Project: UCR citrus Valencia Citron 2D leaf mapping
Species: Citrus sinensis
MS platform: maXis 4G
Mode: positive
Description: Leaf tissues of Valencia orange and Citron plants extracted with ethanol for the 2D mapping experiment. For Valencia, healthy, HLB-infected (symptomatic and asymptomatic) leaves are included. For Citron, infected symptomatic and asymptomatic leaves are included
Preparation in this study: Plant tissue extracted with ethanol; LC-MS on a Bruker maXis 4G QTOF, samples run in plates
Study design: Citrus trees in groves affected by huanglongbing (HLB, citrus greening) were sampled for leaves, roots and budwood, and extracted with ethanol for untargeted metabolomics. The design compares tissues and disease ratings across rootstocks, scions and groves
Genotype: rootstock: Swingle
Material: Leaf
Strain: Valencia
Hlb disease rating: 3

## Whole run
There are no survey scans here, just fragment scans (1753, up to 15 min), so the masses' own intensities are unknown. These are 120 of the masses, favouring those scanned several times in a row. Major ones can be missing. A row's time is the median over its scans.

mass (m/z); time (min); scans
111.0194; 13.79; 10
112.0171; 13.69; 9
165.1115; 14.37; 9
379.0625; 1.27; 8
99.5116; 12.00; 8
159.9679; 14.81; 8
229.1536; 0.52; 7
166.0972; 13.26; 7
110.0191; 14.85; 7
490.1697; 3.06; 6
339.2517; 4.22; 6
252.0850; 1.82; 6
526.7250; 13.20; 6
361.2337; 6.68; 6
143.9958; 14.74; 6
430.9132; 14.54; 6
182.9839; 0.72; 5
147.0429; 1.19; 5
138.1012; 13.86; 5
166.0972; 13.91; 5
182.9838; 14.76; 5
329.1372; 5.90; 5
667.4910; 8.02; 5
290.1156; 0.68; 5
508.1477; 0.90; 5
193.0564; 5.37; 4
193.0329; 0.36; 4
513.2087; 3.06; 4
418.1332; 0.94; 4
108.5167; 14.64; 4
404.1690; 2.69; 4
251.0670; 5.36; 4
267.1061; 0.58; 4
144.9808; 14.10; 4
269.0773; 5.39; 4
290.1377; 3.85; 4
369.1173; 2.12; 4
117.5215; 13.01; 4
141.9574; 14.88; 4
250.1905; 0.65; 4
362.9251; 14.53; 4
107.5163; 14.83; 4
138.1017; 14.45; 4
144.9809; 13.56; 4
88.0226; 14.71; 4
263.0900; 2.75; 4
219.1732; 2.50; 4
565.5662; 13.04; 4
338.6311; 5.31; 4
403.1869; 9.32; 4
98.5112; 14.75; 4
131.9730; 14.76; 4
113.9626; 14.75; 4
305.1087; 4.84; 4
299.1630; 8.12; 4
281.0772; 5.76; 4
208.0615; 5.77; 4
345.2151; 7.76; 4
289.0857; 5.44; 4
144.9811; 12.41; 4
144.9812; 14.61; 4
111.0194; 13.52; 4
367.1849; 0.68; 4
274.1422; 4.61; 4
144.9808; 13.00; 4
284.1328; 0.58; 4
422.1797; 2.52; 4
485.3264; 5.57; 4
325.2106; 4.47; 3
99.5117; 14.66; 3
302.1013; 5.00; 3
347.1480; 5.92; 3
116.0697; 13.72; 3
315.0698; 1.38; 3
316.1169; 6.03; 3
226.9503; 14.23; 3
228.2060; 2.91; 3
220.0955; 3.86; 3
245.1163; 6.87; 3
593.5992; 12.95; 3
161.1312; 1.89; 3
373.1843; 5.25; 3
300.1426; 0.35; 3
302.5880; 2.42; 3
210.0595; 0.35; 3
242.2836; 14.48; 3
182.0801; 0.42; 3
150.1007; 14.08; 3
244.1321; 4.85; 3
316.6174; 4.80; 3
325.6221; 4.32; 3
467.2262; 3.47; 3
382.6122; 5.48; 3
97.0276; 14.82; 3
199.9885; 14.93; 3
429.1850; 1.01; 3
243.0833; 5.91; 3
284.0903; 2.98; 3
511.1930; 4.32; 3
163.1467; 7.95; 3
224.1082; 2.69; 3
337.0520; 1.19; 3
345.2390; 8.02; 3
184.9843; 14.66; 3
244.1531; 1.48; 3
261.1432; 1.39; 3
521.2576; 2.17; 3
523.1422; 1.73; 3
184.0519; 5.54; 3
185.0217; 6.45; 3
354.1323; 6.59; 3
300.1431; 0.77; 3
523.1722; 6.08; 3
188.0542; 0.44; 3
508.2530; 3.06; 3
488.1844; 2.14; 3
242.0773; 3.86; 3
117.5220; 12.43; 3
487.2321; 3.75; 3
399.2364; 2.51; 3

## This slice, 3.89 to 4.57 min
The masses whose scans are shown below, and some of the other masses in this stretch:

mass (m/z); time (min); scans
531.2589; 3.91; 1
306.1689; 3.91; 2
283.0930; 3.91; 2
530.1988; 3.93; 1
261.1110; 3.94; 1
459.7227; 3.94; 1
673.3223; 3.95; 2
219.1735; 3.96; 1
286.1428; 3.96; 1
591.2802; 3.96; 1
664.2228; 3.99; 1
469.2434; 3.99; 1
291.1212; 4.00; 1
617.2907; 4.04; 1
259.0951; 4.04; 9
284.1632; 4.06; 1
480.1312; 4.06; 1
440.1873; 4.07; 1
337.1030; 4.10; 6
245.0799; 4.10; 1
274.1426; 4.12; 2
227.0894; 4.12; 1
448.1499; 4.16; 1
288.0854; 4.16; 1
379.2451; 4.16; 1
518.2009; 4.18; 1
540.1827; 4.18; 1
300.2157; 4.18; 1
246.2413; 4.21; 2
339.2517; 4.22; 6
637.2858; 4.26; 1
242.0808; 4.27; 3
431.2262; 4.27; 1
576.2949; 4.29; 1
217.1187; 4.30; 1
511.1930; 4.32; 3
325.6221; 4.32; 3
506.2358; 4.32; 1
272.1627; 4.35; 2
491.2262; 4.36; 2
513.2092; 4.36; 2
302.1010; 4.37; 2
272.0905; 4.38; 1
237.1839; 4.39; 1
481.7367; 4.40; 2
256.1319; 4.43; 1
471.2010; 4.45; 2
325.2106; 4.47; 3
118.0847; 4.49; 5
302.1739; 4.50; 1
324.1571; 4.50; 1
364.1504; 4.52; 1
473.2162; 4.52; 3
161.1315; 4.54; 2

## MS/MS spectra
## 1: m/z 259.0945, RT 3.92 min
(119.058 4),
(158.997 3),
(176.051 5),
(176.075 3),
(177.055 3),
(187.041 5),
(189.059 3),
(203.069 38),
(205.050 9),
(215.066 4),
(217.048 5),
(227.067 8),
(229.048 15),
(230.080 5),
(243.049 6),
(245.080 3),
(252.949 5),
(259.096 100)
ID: Mass differences fit CH4O to 227.067. Ion formula probably C15H15O4+. A better scan would help confirm this.
Possible structures for C15H14O4 [M+H]+ (probability):
- Ptaeroxylin, CC1=CCc2c(cc3oc(C)cc(=O)c3c2O)OC1 (27%)
- CC1=CCc2c(cc(O)c3c(=O)cc(C)oc23)OC1 (3%)
- not listed (70%)

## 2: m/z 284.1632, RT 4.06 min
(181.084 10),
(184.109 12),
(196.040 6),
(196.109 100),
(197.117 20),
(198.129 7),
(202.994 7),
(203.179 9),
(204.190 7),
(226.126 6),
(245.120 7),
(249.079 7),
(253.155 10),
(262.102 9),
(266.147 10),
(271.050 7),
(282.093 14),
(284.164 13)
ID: The ion is C18H22NO2+. A better scan would help confirm this.

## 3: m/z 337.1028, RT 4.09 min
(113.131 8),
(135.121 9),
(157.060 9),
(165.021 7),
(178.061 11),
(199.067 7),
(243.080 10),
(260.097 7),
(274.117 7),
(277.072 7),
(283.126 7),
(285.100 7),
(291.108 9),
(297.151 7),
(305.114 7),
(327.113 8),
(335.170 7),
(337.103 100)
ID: Ion formula probably C18H18NaO5+. A better scan would help confirm this.

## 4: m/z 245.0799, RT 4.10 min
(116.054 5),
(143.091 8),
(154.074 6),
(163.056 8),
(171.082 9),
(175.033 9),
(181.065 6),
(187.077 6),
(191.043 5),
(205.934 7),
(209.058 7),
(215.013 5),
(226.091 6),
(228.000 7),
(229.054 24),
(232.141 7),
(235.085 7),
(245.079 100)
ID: Mass differences fit 2 H2O to 209.058. Ion formula probably C14H13O4+. A better scan would help confirm this.

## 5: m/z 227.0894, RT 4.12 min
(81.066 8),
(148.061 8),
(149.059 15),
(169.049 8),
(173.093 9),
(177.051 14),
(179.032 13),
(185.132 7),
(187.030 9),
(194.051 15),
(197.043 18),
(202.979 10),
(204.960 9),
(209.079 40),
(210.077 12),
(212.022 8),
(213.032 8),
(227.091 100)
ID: Mass differences fit H2O to 209.079. The ion is C11H15O5+. A better scan would help confirm this.

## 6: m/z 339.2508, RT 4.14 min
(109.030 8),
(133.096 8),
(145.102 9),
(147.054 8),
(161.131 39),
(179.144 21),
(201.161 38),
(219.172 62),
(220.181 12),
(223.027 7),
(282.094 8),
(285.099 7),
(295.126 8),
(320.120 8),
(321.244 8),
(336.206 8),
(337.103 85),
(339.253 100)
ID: The ion is C20H35O4+. A better scan would help confirm this.

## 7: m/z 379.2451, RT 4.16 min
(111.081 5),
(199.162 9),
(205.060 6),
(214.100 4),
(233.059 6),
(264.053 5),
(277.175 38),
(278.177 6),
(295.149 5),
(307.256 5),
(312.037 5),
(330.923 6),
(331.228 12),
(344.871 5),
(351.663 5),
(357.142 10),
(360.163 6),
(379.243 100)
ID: Ion formula probably C20H36NaO5+. A better scan would help confirm this.

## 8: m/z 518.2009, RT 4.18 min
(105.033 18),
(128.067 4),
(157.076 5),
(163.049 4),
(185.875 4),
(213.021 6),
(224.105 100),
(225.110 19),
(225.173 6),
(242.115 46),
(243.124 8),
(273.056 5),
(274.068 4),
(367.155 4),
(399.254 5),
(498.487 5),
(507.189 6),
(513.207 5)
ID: Formula candidates: C25H33N3O7P+, score 0.08. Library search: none.

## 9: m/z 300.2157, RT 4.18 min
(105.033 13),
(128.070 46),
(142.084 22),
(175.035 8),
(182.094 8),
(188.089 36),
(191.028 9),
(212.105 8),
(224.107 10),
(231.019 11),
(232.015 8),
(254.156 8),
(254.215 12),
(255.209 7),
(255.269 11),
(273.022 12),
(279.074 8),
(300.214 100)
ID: Ion formula probably C16H30NO4+. A better scan would help confirm this.

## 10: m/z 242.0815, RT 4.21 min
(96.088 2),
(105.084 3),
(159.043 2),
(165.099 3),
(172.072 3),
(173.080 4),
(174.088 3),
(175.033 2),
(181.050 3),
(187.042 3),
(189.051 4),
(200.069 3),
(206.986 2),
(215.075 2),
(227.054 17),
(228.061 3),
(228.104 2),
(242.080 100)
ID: Mass differences fit C2H2O to 200.069. Assigned ions: 200.069 C12H10NO2+, 159.043 C10H7O2+. Ion formula probably C14H12NO3+.

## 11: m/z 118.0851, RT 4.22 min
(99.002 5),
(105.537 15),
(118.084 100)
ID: The ion is C5H12NO2+. A better scan would help confirm this.

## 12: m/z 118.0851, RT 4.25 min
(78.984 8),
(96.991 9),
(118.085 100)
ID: The ion is C5H12NO2+. A better scan would help confirm this.

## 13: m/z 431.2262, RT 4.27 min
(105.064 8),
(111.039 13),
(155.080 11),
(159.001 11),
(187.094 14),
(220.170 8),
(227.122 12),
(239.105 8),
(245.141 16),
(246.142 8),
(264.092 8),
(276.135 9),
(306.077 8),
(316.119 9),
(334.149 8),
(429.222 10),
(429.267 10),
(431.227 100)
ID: Ion formula probably C21H35O9+. A better scan would help confirm this.

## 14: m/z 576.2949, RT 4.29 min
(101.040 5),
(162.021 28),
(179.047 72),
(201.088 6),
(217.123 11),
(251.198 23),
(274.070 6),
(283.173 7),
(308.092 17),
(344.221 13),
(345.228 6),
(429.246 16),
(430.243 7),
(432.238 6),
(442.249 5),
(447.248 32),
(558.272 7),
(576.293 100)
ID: Mass differences fit C5H7NO3 to 447.248. No confident formula. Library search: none.

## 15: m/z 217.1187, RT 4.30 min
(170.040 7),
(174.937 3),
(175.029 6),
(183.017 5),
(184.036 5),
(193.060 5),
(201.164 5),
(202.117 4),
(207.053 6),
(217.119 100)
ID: The ion is C12H18NaO2+. Another ion of the same compound would help confirm this.

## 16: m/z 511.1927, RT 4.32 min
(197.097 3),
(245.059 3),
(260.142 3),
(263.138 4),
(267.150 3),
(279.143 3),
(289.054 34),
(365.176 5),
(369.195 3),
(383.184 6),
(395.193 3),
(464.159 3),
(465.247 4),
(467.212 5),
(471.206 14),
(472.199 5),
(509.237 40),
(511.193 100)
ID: Ion formula probably C26H32NaO9+. A better scan would help confirm this.

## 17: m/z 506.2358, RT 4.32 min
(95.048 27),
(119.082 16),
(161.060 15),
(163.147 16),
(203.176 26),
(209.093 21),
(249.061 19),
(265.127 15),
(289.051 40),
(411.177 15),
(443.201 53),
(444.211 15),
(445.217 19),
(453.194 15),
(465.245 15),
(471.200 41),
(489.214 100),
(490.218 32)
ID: Ion formula probably C26H36NO9+. A better scan would help confirm this.

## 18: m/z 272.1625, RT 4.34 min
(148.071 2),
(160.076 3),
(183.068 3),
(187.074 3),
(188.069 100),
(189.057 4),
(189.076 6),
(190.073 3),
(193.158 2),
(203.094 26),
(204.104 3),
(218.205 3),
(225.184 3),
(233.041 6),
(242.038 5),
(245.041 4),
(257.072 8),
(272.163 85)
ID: Likely formula C17H21NO2 ([M+H]+, ion C17H22NO2+).
Possible structures for C17H21NO2 [M+H]+ (probability):
- COc1cccc2c(=O)cc(CCC=C(C)C)n(C)c12 (in silico) (19%)
- not listed (81%)

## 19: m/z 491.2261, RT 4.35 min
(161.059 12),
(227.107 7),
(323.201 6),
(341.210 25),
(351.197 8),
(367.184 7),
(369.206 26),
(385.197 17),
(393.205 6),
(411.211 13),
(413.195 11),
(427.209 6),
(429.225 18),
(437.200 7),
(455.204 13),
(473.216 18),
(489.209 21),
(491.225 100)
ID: Mass differences fit 2 H2O to 455.204, CH2O2 + H2O to 427.209. Ion formula probably C26H35O9+. A better scan would help confirm this.

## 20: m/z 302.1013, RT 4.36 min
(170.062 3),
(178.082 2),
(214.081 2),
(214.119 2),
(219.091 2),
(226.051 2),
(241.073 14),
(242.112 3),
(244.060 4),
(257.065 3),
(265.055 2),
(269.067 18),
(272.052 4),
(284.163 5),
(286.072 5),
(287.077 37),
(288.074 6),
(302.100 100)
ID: Fragments: 272.052 C14H10NO5+, 244.060 C13H10NO4+, 214.119 C14H16NO+. Likely formula C16H15NO5 ([M+H]+, ion C16H16NO5+). Likely class: Quinolines and derivatives.
Possible structures for C16H15NO5 [M+H]+ (probability):
- Citpressine I, COc1cc(O)c2c(=O)c3ccc(O)c(OC)c3n(C)c2c1 (15%)
- grandisine I, COc1cc(O)c2c(=O)c3ccc(OC)c(O)c3n(C)c2c1 (5%)
- not listed (80%)

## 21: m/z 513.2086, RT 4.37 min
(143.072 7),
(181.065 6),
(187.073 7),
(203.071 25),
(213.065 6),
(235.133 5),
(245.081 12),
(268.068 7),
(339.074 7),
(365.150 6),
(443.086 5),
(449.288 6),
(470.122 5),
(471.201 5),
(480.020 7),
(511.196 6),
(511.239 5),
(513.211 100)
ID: Ion formula probably C26H34NaO9+. Another ion of the same compound would help confirm this.

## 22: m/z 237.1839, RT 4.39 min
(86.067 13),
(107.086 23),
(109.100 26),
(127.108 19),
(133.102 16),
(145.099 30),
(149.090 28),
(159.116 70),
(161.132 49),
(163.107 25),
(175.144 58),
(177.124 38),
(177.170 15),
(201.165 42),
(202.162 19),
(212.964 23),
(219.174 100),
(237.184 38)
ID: Peaks explained: 219.174 C15H23O+, 159.116 C12H15+. The ion is C15H25O2+.

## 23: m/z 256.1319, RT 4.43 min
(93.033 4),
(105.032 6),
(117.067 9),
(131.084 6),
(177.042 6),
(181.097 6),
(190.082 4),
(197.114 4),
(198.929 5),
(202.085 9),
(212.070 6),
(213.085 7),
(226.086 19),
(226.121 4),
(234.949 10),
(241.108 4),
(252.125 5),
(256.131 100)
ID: Mass differences fit CH2O to 226.121. The ion is C16H18NO2+. A better scan would help confirm this.

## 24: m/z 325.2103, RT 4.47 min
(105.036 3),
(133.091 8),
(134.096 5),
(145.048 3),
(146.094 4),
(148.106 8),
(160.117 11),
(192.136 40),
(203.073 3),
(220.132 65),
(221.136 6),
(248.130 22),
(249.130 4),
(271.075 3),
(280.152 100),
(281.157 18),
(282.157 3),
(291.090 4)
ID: Mass differences fit C2H7N to 280.152. By mass alone: 148.106 C5H14N3O2+. No confident formula. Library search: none.

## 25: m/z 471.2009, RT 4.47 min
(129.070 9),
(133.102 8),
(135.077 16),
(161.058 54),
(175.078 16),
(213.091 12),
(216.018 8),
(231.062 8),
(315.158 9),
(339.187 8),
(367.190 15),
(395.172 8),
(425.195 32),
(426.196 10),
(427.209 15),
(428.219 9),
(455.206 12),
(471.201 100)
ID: Mass differences fit CO2 to 427.209, CH2O2 to 425.195. Fragment formulas: 427.209 C25H31O6+, 425.195 C25H29O6+, 367.190 C23H27O4+, 213.091 C14H13O2+, 161.058 C10H9O2+, 129.070 C10H9+. [M+H]+ of C26H30O8; best candidate, uncertain: Limonin, CC1(C)OC2CC(=O)OCC23C1CC(=O)C1(C)C3CCC2(C)C(c3ccoc3)OC(=O)C3OC321.

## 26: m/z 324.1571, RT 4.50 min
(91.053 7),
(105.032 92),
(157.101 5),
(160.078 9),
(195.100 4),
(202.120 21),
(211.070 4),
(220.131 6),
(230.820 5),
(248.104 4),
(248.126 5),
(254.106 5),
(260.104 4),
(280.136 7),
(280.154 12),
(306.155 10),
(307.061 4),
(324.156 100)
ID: Likely formula C20H21NO3 ([M+H]+, ion C20H22NO3+). A better scan would help confirm this.

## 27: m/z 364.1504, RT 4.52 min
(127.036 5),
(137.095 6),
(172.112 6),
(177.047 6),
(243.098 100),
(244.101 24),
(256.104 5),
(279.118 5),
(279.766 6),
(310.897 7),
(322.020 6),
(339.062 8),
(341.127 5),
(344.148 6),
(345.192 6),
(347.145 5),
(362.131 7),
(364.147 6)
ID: Ion formula probably C20H23NNaO4+. A better scan would help confirm this.

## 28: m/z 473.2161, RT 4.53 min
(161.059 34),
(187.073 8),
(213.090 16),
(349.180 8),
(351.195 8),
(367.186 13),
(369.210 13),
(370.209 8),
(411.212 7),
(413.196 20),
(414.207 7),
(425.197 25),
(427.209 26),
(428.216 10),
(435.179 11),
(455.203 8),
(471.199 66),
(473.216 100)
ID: Mass differences fit H2O to 455.203, CH2O2 to 427.209. Fragment formulas: 427.209 C25H31O6+, 161.059 C10H9O2+. Ion formula probably C26H33O8+.
Possible structures for C26H32O8 [M+H]+ (probability):
- CC1(C)OC2CC(=O)OCC23C1CC(O)C1(C)C3CCC2(C)C(c3ccoc3)OC(=O)C3OC321 (20%)
- Isoobacunoic acid, CC1(C)OC(CC(=O)O)C2(C)C1CC(=O)C1(C)C2CCC2(C)C(c3ccoc3)OC(=O)C3OC321 (6%)
- not listed (74%)

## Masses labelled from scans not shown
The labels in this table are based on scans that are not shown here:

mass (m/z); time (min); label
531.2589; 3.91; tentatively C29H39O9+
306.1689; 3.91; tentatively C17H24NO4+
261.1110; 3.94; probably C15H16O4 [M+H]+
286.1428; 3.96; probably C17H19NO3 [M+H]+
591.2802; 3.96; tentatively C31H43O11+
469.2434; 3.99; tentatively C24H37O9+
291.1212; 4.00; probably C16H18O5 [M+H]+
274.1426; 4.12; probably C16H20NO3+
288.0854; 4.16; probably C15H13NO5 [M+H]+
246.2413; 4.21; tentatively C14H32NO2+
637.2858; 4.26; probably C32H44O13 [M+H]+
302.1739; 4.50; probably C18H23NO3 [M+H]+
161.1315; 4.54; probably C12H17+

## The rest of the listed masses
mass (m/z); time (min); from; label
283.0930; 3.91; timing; probably [M+Na]+ of the molecule that gives 261.1110 (C15H16O4)
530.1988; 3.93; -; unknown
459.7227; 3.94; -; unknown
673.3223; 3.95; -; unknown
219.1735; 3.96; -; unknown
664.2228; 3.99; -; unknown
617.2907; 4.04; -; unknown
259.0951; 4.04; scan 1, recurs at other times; tentatively C15H15O4+ (perhaps background, or a peak's tail)
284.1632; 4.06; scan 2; probably C18H22NO2+
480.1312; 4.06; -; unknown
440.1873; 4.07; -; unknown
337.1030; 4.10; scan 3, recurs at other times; tentatively C18H18NaO5+ (perhaps background, or a peak's tail)
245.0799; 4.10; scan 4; tentatively C14H13O4+
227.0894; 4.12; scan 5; probably C11H15O5+
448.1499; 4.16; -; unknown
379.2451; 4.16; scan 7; tentatively C20H36NaO5+
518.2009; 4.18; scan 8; unknown
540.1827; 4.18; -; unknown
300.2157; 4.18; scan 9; tentatively C16H30NO4+
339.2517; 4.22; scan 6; probably C20H35O4+
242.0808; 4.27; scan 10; tentatively C14H12NO3+
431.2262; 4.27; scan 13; tentatively C21H35O9+
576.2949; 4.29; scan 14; unknown
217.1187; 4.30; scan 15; probably C12H18NaO2+
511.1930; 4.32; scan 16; tentatively C26H32NaO9+
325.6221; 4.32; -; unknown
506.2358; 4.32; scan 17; tentatively C26H36NO9+
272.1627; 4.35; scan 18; probably C17H21NO2 [M+H]+
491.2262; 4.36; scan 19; tentatively C26H35O9+
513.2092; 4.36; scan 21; tentatively C26H34NaO9+
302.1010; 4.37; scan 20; probably C16H15NO5 [M+H]+
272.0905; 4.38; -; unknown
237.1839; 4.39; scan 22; probably C15H25O2+
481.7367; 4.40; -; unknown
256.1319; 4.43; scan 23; probably C16H18NO2+
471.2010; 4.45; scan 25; tentatively Limonin, C26H30O8 [M+H]+
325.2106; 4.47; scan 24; unknown
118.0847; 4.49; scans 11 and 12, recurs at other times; probably C5H12NO2+ (perhaps background, or a peak's tail)
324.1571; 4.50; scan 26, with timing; probably C20H21NO3 [M+H]+, though it may just be [M+Na]+ of the molecule that gives 302.1739 (C18H23NO3)
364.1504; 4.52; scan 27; tentatively C20H23NNaO4+
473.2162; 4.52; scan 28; tentatively C26H33O8+

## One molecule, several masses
- At 3.94 min, 2 masses probably come from one molecule, C15H16O4: 261.1110 [M+H]+ and 283.0930 [M+Na]+.